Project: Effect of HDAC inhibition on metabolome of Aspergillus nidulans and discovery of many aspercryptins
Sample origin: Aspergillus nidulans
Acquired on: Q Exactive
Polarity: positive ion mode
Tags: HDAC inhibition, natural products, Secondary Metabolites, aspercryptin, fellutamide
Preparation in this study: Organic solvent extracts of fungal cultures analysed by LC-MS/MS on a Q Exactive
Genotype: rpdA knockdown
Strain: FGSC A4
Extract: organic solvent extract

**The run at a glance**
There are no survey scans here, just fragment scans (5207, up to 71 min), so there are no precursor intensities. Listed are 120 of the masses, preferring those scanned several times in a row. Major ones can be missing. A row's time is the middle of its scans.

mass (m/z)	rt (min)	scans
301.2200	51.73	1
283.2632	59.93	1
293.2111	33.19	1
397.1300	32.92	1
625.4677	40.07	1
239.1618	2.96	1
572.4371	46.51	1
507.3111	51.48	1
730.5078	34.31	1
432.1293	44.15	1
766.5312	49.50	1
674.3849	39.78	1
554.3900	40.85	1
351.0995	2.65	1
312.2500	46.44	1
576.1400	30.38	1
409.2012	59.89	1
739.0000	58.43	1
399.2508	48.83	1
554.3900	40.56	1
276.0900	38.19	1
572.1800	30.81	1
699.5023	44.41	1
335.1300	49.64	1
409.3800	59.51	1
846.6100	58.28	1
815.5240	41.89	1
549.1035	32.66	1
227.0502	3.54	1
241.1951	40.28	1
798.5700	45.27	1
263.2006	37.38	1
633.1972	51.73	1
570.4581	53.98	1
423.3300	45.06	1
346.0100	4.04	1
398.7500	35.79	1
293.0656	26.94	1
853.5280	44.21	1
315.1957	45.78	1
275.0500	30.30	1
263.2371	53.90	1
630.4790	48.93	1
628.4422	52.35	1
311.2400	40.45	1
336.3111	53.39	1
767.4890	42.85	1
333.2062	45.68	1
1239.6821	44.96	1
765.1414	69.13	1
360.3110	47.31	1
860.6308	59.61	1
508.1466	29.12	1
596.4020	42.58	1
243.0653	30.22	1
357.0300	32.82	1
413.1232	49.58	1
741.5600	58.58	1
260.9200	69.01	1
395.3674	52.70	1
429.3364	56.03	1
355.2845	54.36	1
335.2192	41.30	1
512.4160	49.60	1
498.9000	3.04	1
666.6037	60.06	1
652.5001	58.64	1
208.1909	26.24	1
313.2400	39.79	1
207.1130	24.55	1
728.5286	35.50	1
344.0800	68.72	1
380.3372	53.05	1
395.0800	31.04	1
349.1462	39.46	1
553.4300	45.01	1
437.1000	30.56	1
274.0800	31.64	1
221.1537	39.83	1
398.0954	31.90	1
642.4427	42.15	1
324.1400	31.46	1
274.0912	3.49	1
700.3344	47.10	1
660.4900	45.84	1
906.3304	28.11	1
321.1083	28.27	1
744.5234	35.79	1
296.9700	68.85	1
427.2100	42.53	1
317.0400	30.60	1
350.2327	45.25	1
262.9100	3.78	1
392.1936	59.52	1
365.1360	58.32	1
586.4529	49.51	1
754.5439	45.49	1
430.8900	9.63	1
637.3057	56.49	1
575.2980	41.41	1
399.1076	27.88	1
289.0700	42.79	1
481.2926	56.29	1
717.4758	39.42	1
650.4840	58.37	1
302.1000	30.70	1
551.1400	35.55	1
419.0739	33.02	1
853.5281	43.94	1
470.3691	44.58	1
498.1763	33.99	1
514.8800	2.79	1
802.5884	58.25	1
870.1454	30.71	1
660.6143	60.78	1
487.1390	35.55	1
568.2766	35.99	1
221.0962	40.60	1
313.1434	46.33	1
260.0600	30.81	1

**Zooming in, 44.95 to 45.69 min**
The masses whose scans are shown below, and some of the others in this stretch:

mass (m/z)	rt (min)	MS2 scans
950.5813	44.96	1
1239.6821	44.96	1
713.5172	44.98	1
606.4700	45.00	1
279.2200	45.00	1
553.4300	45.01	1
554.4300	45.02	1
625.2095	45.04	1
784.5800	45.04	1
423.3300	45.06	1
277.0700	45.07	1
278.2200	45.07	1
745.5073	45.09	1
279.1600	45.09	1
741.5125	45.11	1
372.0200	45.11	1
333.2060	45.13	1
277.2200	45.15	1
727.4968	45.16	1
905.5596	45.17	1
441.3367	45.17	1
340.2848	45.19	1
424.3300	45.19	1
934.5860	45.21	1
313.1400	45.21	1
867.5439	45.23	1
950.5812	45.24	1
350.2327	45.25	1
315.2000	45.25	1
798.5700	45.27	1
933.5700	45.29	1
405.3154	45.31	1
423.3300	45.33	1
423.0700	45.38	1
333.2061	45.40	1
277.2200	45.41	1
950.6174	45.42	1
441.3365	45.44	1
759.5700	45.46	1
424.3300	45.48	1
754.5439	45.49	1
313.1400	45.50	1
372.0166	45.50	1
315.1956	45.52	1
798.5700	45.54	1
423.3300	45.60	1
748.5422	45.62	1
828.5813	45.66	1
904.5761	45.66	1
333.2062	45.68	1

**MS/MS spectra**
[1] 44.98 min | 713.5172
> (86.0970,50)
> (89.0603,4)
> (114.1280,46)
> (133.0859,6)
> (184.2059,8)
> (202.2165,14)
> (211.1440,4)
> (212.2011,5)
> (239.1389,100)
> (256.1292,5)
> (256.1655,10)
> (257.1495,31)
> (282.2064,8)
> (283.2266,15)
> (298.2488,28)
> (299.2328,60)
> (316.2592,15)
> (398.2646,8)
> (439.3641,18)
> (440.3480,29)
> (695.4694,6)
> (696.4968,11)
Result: Ion formula probably C36H69N6O8+. (p = 0.53).
Peaks: m/z 439.3641 C24H47N4O3+; m/z 299.2328 C16H31N2O3+; m/z 298.2488 C16H32N3O2+; m/z 283.2266 C17H31O3+; m/z 282.2064 C16H28NO3+; m/z 257.1495 C12H21N2O4+; m/z 256.1655 C12H22N3O3+; m/z 256.1292 C11H18N3O4+; m/z 239.1389 C12H19N2O3+; m/z 212.2011 C13H26NO+; m/z 202.2165 C12H28NO+; m/z 184.2059 C12H26N+; m/z 114.1280 C7H16N+; m/z 86.0970 C5H12N+

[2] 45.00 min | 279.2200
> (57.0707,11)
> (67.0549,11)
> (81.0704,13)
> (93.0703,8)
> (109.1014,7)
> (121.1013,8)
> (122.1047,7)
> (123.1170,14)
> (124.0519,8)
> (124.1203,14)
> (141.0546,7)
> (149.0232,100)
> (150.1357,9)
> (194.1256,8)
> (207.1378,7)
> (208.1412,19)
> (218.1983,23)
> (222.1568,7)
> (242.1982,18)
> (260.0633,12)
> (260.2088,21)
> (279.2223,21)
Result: Small ions: 67.0549 C5H7+, 57.0707 C4H9+. No confident formula. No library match.

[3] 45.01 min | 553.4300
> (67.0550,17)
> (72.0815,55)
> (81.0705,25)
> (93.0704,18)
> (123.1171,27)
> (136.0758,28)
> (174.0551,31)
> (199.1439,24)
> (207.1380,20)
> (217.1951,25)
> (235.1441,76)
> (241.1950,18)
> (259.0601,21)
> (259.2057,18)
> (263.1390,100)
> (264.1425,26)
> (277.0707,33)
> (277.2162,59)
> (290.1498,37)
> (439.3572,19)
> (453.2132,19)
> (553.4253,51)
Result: The ion at 277.2162 would be the monomer if this is a proton-bound dimer. Small ions: 123.1171 C9H15+, 93.0704 C7H9+, 81.0705 C6H9+, 72.0815 C4H10N+, 67.0550 C5H7+. No confident formula. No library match.

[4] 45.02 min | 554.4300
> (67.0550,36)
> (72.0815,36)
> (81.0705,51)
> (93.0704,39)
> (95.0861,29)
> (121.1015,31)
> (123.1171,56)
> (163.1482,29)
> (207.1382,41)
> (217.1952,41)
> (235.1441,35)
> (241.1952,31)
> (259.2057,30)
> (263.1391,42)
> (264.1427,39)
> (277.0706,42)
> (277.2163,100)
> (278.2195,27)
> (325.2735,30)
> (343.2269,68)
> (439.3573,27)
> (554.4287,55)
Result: Small ions: 163.1482 C12H19+, 123.1171 C9H15+, 121.1015 C9H13+, 95.0861 C7H11+, 93.0704 C7H9+, 81.0705 C6H9+, 72.0815 C4H10N+, 67.0550 C5H7+. No confident formula. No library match.

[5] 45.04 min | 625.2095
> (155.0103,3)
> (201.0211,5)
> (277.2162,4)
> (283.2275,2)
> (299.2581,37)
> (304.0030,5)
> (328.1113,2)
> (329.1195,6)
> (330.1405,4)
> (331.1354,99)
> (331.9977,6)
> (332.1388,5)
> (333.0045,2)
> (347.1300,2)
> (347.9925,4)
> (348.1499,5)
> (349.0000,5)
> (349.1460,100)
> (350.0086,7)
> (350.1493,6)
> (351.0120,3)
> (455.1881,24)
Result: Formula candidates: C24H37N2O17+, score 0.18. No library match.

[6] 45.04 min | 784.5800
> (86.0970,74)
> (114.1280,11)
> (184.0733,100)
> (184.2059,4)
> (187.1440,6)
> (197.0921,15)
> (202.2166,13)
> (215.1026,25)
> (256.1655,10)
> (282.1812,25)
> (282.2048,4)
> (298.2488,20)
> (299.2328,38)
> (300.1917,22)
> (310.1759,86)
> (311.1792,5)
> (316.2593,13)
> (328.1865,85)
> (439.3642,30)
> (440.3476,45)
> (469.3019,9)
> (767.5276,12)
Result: Small ions: 114.1280 C7H16N+, 86.0970 C5H12N+. No confident formula. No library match.

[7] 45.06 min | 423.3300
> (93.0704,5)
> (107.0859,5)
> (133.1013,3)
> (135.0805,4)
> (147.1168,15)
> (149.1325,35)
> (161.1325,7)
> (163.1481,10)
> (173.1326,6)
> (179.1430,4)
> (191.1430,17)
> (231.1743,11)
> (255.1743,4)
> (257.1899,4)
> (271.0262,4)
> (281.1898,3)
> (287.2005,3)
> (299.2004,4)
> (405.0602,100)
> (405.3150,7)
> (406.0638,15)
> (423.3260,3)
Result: Small ions: 173.1326 C13H17+, 163.1481 C12H19+, 161.1325 C12H17+, 149.1325 C11H17+, 147.1168 C11H15+, 107.0859 C8H11+. No confident formula. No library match.

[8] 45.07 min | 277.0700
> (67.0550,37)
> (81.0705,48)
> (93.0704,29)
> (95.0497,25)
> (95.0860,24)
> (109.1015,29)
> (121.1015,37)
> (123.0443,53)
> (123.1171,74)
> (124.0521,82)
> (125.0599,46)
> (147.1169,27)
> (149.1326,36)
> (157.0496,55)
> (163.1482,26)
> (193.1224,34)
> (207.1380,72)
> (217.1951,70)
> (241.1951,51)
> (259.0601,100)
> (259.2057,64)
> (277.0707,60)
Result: Losses from the precursor: H2O to 259.0601. Small ions: 121.1015 C9H13+, 109.1015 C8H13+, 95.0860 C7H11+, 95.0497 C6H7O+, 93.0704 C7H9+, 81.0705 C6H9+, 67.0550 C5H7+. No confident formula. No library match.

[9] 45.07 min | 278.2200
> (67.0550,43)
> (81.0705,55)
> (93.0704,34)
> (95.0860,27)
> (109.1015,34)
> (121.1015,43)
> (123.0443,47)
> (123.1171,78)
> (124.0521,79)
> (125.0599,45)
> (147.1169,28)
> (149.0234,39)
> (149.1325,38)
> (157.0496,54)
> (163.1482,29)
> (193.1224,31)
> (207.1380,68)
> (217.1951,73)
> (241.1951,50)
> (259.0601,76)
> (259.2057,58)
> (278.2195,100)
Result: Ion formula probably C18H29O2+. What was isolated is the M+1 isotope of that ion. (p = 0.83)

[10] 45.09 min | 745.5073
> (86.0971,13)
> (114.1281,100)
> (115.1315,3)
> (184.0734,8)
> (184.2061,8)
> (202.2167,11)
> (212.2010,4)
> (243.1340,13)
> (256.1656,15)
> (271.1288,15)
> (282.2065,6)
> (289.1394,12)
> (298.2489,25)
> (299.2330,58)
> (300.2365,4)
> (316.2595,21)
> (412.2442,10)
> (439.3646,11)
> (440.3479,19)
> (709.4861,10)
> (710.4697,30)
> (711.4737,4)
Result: C36H69N6O10+; most likely C36H68N6O10 as [M+H]+. No structure assigned. (p = 0.79). Class: Carboxylic acids and derivatives.
Peaks: m/z 710.4697 C36H64N5O9+ loss of H2O + NH3; m/z 709.4861 C36H65N6O8+ loss of 2 H2O; m/z 439.3646 C24H47N4O3+; m/z 316.2595 C16H34N3O3+; m/z 299.2330 C16H31N2O3+; m/z 298.2489 C16H32N3O2+; m/z 289.1394 C12H21N2O6+; m/z 282.2065 C16H28NO3+; m/z 271.1288 C12H19N2O5+; m/z 256.1656 C12H22N3O3+; m/z 243.1340 C11H19N2O4+; m/z 212.2010 C13H26NO+; m/z 202.2167 C12H28NO+; m/z 184.2061 C12H26N+; m/z 114.1281 C7H16N+; m/z 86.0971 C5H12N+

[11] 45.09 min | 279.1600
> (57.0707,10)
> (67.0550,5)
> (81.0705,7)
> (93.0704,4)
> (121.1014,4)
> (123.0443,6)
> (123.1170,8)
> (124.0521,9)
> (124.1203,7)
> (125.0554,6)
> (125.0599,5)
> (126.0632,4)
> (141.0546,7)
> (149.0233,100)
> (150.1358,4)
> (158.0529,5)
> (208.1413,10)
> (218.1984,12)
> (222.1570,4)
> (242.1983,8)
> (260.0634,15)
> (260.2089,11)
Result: C16H23O4+; most likely C16H22O4 as [M+H]+. No structure assigned. (p = 0.72). Class: Benzene and substituted derivatives.
Peaks: m/z 149.0233 C8H5O3+; m/z 141.0546 C7H9O3+; m/z 125.0599 C7H9O2+; m/z 123.1170 C9H15+; m/z 123.0443 C7H7O2+; m/z 81.0705 C6H9+; m/z 67.0550 C5H7+; m/z 57.0707 C4H9+
Chance of each structure for C16H22O4 [M+H]+: Dibutyl phthalate, CCCCOC(=O)c1ccccc1C(=O)OCCCC, p=10%; Diisobutyl phthalate, CC(C)COC(=O)c1ccccc1C(=O)OCC(C)C, p=5%; Octyl hydrogen phthalate, CCCCCCCCOC(=O)c1ccccc1C(=O)O, p=4%; other, p=81%

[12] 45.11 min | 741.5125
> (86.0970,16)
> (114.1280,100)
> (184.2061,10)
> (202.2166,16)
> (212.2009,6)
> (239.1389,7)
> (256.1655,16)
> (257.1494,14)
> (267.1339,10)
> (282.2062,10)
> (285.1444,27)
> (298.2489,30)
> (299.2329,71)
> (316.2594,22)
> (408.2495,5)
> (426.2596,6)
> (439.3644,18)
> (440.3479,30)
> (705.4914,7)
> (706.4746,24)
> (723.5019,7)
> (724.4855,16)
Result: Ion formula probably C37H69N6O9+. (p = 0.61).
Peaks: m/z 724.4855 C37H66N5O9+ loss of NH3; m/z 723.5019 C37H67N6O8+ loss of H2O; m/z 706.4746 C37H64N5O8+ loss of H2O + NH3; m/z 705.4914 C37H65N6O7+ loss of 2 H2O; m/z 439.3644 C24H47N4O3+; m/z 408.2495 C21H34N3O5+; m/z 316.2594 C16H34N3O3+; m/z 299.2329 C16H31N2O3+; m/z 298.2489 C16H32N3O2+; m/z 285.1444 C13H21N2O5+; m/z 282.2062 C16H28NO3+; m/z 267.1339 C13H19N2O4+; m/z 257.1494 C12H21N2O4+; m/z 256.1655 C12H22N3O3+; m/z 239.1389 C12H19N2O3+; m/z 212.2009 C13H26NO+; m/z 202.2166 C12H28NO+; m/z 184.2061 C12H26N+; m/z 114.1280 C7H16N+; m/z 86.0970 C5H12N+

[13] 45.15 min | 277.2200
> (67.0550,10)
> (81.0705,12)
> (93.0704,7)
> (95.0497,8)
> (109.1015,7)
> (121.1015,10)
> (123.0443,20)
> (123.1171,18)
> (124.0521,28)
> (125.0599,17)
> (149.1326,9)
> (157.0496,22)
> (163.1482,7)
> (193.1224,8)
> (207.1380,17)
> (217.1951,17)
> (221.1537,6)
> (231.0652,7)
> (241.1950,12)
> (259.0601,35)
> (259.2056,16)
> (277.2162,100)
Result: Small ions: 67.0550 C5H7+. No confident formula. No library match.

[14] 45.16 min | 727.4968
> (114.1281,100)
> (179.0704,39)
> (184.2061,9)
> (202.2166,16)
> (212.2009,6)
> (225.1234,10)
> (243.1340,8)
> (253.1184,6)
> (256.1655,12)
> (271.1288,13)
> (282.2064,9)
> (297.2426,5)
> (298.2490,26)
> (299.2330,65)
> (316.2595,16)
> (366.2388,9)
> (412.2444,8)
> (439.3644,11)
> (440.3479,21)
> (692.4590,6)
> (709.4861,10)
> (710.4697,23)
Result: Ion formula probably C36H67N6O9+. (p = 0.59).
Peaks: m/z 710.4697 C36H64N5O9+ loss of NH3; m/z 709.4861 C36H65N6O8+ loss of H2O; m/z 692.4590 C36H62N5O8+ loss of H2O + NH3; m/z 439.3644 C24H47N4O3+; m/z 412.2444 C20H34N3O6+; m/z 366.2388 C19H32N3O4+; m/z 316.2595 C16H34N3O3+; m/z 299.2330 C16H31N2O3+; m/z 298.2490 C16H32N3O2+; m/z 297.2426 C18H33O3+; m/z 282.2064 C16H28NO3+; m/z 271.1288 C12H19N2O5+; m/z 256.1655 C12H22N3O3+; m/z 253.1184 C12H17N2O4+; m/z 243.1340 C11H19N2O4+; m/z 225.1234 C11H17N2O3+; m/z 212.2009 C13H26NO+; m/z 202.2166 C12H28NO+; m/z 184.2061 C12H26N+; m/z 179.0704 C10H11O3+; m/z 114.1281 C7H16N+

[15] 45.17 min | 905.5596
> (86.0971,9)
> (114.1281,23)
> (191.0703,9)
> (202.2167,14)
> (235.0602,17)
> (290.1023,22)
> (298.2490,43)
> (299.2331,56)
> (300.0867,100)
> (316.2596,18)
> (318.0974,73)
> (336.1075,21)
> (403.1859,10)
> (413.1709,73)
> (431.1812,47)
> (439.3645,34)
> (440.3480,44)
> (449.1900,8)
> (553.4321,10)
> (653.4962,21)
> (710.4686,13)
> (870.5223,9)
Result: Small ions: 114.1281 C7H16N+, 86.0971 C5H12N+. No confident formula. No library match.

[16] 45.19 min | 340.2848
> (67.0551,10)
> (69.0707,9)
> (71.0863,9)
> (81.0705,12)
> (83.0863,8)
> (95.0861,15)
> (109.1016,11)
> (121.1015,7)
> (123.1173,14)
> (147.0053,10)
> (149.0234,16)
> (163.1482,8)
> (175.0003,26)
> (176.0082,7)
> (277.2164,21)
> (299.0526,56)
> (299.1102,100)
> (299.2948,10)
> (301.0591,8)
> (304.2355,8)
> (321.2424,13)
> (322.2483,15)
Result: C20H38NO3+; most likely C20H34O3 as [M+NH4]+. No structure assigned. Much of the strong signal is not assigned to this ion.

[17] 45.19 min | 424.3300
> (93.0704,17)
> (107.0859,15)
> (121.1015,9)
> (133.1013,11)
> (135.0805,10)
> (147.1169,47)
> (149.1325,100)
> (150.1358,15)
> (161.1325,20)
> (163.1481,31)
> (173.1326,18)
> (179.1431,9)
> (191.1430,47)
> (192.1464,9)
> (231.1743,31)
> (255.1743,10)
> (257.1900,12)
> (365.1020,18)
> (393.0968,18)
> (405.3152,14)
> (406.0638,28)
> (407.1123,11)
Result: Small ions: 173.1326 C13H17+, 163.1481 C12H19+, 161.1325 C12H17+, 149.1325 C11H17+, 147.1169 C11H15+, 133.1013 C10H13+, 121.1015 C9H13+, 107.0859 C8H11+, 93.0704 C7H9+. No confident formula. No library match.

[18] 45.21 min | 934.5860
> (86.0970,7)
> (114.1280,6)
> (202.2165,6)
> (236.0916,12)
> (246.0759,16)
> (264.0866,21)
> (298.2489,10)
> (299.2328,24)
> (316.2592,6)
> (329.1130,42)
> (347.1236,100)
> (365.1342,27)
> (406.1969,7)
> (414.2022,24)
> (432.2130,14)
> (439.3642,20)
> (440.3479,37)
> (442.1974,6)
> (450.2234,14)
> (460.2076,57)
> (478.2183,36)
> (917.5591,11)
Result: Tentatively Aspercryptin, CCCCCCCCCCC(CO)NC(=O)C(CC(N)=O)NC(=O)C(CCCCCC)NC(=O)C(NC(=O)C(NC(=O)C(CO)N1Cc2c(cc(O)c(C)c2OC)C1=O)C(C)O)C(C)CC or a related isomer (C47H79N7O12, [M+H]+). (p = 0.63). Class: Carboxylic acids and derivatives.
Peaks: m/z 917.5591 C47H77N6O12+ loss of NH3; m/z 442.1974 C23H28N3O6+; m/z 432.2130 C22H30N3O6+; m/z 299.2328 C16H31N2O3+; m/z 298.2489 C16H32N3O2+; m/z 264.0866 C13H14NO5+; m/z 246.0759 C13H12NO4+; m/z 236.0916 C12H14NO4+; m/z 202.2165 C12H28NO+; m/z 114.1280 C7H16N+; m/z 86.0970 C5H12N+

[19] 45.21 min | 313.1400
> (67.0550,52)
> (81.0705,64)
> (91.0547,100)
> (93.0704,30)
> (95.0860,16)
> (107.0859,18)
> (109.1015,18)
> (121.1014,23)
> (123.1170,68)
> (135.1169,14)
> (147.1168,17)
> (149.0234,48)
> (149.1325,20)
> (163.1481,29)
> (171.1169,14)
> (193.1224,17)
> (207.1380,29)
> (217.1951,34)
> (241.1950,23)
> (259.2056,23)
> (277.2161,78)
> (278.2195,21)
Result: Small ions: 171.1169 C13H15+, 163.1481 C12H19+, 149.1325 C11H17+, 147.1168 C11H15+, 135.1169 C10H15+, 123.1170 C9H15+, 121.1014 C9H13+, 109.1015 C8H13+, 107.0859 C8H11+, 95.0860 C7H11+, 93.0704 C7H9+, 91.0547 C7H7+, 81.0705 C6H9+, 67.0550 C5H7+. No confident formula. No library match.

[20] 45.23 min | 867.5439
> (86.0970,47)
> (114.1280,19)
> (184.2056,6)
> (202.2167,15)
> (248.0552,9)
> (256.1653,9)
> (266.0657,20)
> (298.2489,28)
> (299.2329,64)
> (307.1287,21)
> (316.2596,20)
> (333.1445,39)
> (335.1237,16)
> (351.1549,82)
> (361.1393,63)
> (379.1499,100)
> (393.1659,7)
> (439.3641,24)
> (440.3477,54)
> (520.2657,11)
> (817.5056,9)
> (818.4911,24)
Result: Small ions: 114.1280 C7H16N+, 86.0970 C5H12N+. No confident formula. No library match.

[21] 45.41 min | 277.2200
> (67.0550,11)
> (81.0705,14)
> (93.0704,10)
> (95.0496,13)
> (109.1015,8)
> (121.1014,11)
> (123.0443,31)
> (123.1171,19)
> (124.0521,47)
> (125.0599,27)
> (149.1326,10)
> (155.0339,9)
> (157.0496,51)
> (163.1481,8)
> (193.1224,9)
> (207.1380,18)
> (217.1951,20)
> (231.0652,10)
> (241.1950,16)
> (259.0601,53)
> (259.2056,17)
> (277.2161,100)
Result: Small ions: 67.0550 C5H7+. No confident formula. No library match.

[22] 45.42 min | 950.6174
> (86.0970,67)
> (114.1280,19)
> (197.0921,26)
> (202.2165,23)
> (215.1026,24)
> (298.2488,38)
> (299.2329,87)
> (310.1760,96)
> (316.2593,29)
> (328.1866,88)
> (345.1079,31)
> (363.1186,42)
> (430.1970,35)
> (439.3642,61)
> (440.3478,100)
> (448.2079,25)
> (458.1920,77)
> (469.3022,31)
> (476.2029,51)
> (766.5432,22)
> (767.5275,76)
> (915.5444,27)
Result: Small ions: 114.1280 C7H16N+, 86.0970 C5H12N+. No confident formula. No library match.

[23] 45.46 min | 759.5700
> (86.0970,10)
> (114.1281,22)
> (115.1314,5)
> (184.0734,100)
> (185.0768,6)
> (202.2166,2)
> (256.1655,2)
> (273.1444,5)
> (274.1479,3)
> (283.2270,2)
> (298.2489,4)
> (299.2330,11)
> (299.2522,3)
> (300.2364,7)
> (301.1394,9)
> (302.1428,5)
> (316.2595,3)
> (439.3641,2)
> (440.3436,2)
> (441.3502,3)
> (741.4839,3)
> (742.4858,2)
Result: A weak lead: PC 34:2, C42H80NO8P, [M+H]+. What was isolated is the M+1 isotope of that ion. (p = 0.64)

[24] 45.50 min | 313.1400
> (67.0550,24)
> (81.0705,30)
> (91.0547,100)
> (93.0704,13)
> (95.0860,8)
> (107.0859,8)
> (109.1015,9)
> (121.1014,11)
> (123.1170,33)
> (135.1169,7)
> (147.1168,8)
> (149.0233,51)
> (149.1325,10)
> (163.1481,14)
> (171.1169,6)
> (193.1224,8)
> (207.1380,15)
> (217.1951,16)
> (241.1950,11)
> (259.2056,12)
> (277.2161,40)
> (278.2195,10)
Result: Small ions: 171.1169 C13H15+, 163.1481 C12H19+, 149.1325 C11H17+, 147.1168 C11H15+, 135.1169 C10H15+, 123.1170 C9H15+, 121.1014 C9H13+, 109.1015 C8H13+, 107.0859 C8H11+, 95.0860 C7H11+, 93.0704 C7H9+, 91.0547 C7H7+, 81.0705 C6H9+, 67.0550 C5H7+. No confident formula. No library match.

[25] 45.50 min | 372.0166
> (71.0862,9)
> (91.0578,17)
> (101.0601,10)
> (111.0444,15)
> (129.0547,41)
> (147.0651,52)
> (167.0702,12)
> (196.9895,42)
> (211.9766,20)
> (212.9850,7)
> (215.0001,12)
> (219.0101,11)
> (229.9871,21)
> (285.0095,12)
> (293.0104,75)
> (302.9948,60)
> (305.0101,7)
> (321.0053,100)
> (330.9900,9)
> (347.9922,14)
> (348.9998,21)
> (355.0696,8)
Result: Small ions: 101.0601 C5H9O2+, 71.0862 C5H11+. Formula candidates: C9H14N3O9S2+, score 0.10. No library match.

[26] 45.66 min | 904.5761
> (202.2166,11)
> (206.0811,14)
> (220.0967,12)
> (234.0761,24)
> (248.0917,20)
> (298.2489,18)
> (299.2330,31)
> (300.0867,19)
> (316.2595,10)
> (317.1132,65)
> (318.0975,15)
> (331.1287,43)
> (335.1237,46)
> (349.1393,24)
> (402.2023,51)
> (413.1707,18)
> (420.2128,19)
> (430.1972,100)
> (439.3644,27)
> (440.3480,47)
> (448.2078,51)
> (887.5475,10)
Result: No confident formula. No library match.

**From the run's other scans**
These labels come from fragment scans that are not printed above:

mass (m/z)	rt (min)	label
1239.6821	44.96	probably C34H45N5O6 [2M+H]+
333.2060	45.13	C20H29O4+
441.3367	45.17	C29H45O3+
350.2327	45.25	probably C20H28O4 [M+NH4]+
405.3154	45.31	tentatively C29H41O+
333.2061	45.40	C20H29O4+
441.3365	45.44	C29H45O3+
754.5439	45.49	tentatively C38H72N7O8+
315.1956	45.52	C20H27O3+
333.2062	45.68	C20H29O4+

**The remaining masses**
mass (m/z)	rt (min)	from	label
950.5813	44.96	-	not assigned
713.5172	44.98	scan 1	tentatively C36H69N6O8+
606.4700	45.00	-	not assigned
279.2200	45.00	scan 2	not assigned
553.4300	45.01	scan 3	not assigned
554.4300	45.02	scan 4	not assigned
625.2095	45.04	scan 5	not assigned
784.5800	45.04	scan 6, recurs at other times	not assigned (perhaps background, or a peak's tail)
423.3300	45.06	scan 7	not assigned
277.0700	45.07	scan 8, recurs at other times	not assigned (perhaps background, or a peak's tail)
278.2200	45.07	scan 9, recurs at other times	perhaps an isotope peak of C18H29O2+ (perhaps background, or a peak's tail)
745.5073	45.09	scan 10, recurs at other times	probably C36H68N6O10 [M+H]+ (perhaps background, or a peak's tail)
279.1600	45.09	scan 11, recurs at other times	probably C16H22O4 [M+H]+ (perhaps background, or a peak's tail)
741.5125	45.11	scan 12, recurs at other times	tentatively C37H69N6O9+ (perhaps background, or a peak's tail)
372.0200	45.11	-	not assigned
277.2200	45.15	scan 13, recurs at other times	not assigned (perhaps background, or a peak's tail)
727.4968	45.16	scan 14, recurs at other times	tentatively C36H67N6O9+ (perhaps background, or a peak's tail)
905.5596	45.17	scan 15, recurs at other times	not assigned (perhaps background, or a peak's tail)
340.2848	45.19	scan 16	probably C20H34O3 [M+NH4]+ (the spectrum may be mixed)
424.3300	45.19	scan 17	not assigned
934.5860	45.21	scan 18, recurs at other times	tentatively Aspercryptin or an isomer, C47H79N7O12 [M+H]+ (perhaps background, or a peak's tail)
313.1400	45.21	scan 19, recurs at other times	not assigned (perhaps background, or a peak's tail)
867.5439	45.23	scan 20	not assigned
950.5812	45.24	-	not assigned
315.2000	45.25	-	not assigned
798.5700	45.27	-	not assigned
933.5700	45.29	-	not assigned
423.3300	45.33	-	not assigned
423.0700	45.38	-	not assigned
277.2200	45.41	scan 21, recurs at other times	not assigned (perhaps background, or a peak's tail)
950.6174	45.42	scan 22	not assigned
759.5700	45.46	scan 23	perhaps an isotope peak of C42H81NO8P+
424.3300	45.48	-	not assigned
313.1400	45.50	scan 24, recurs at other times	not assigned (perhaps background, or a peak's tail)
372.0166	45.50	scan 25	not assigned
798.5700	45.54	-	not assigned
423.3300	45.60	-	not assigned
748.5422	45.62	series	probably an ethoxylated polymer, one of a series with steps of C2H4O
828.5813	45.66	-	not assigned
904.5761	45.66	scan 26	not assigned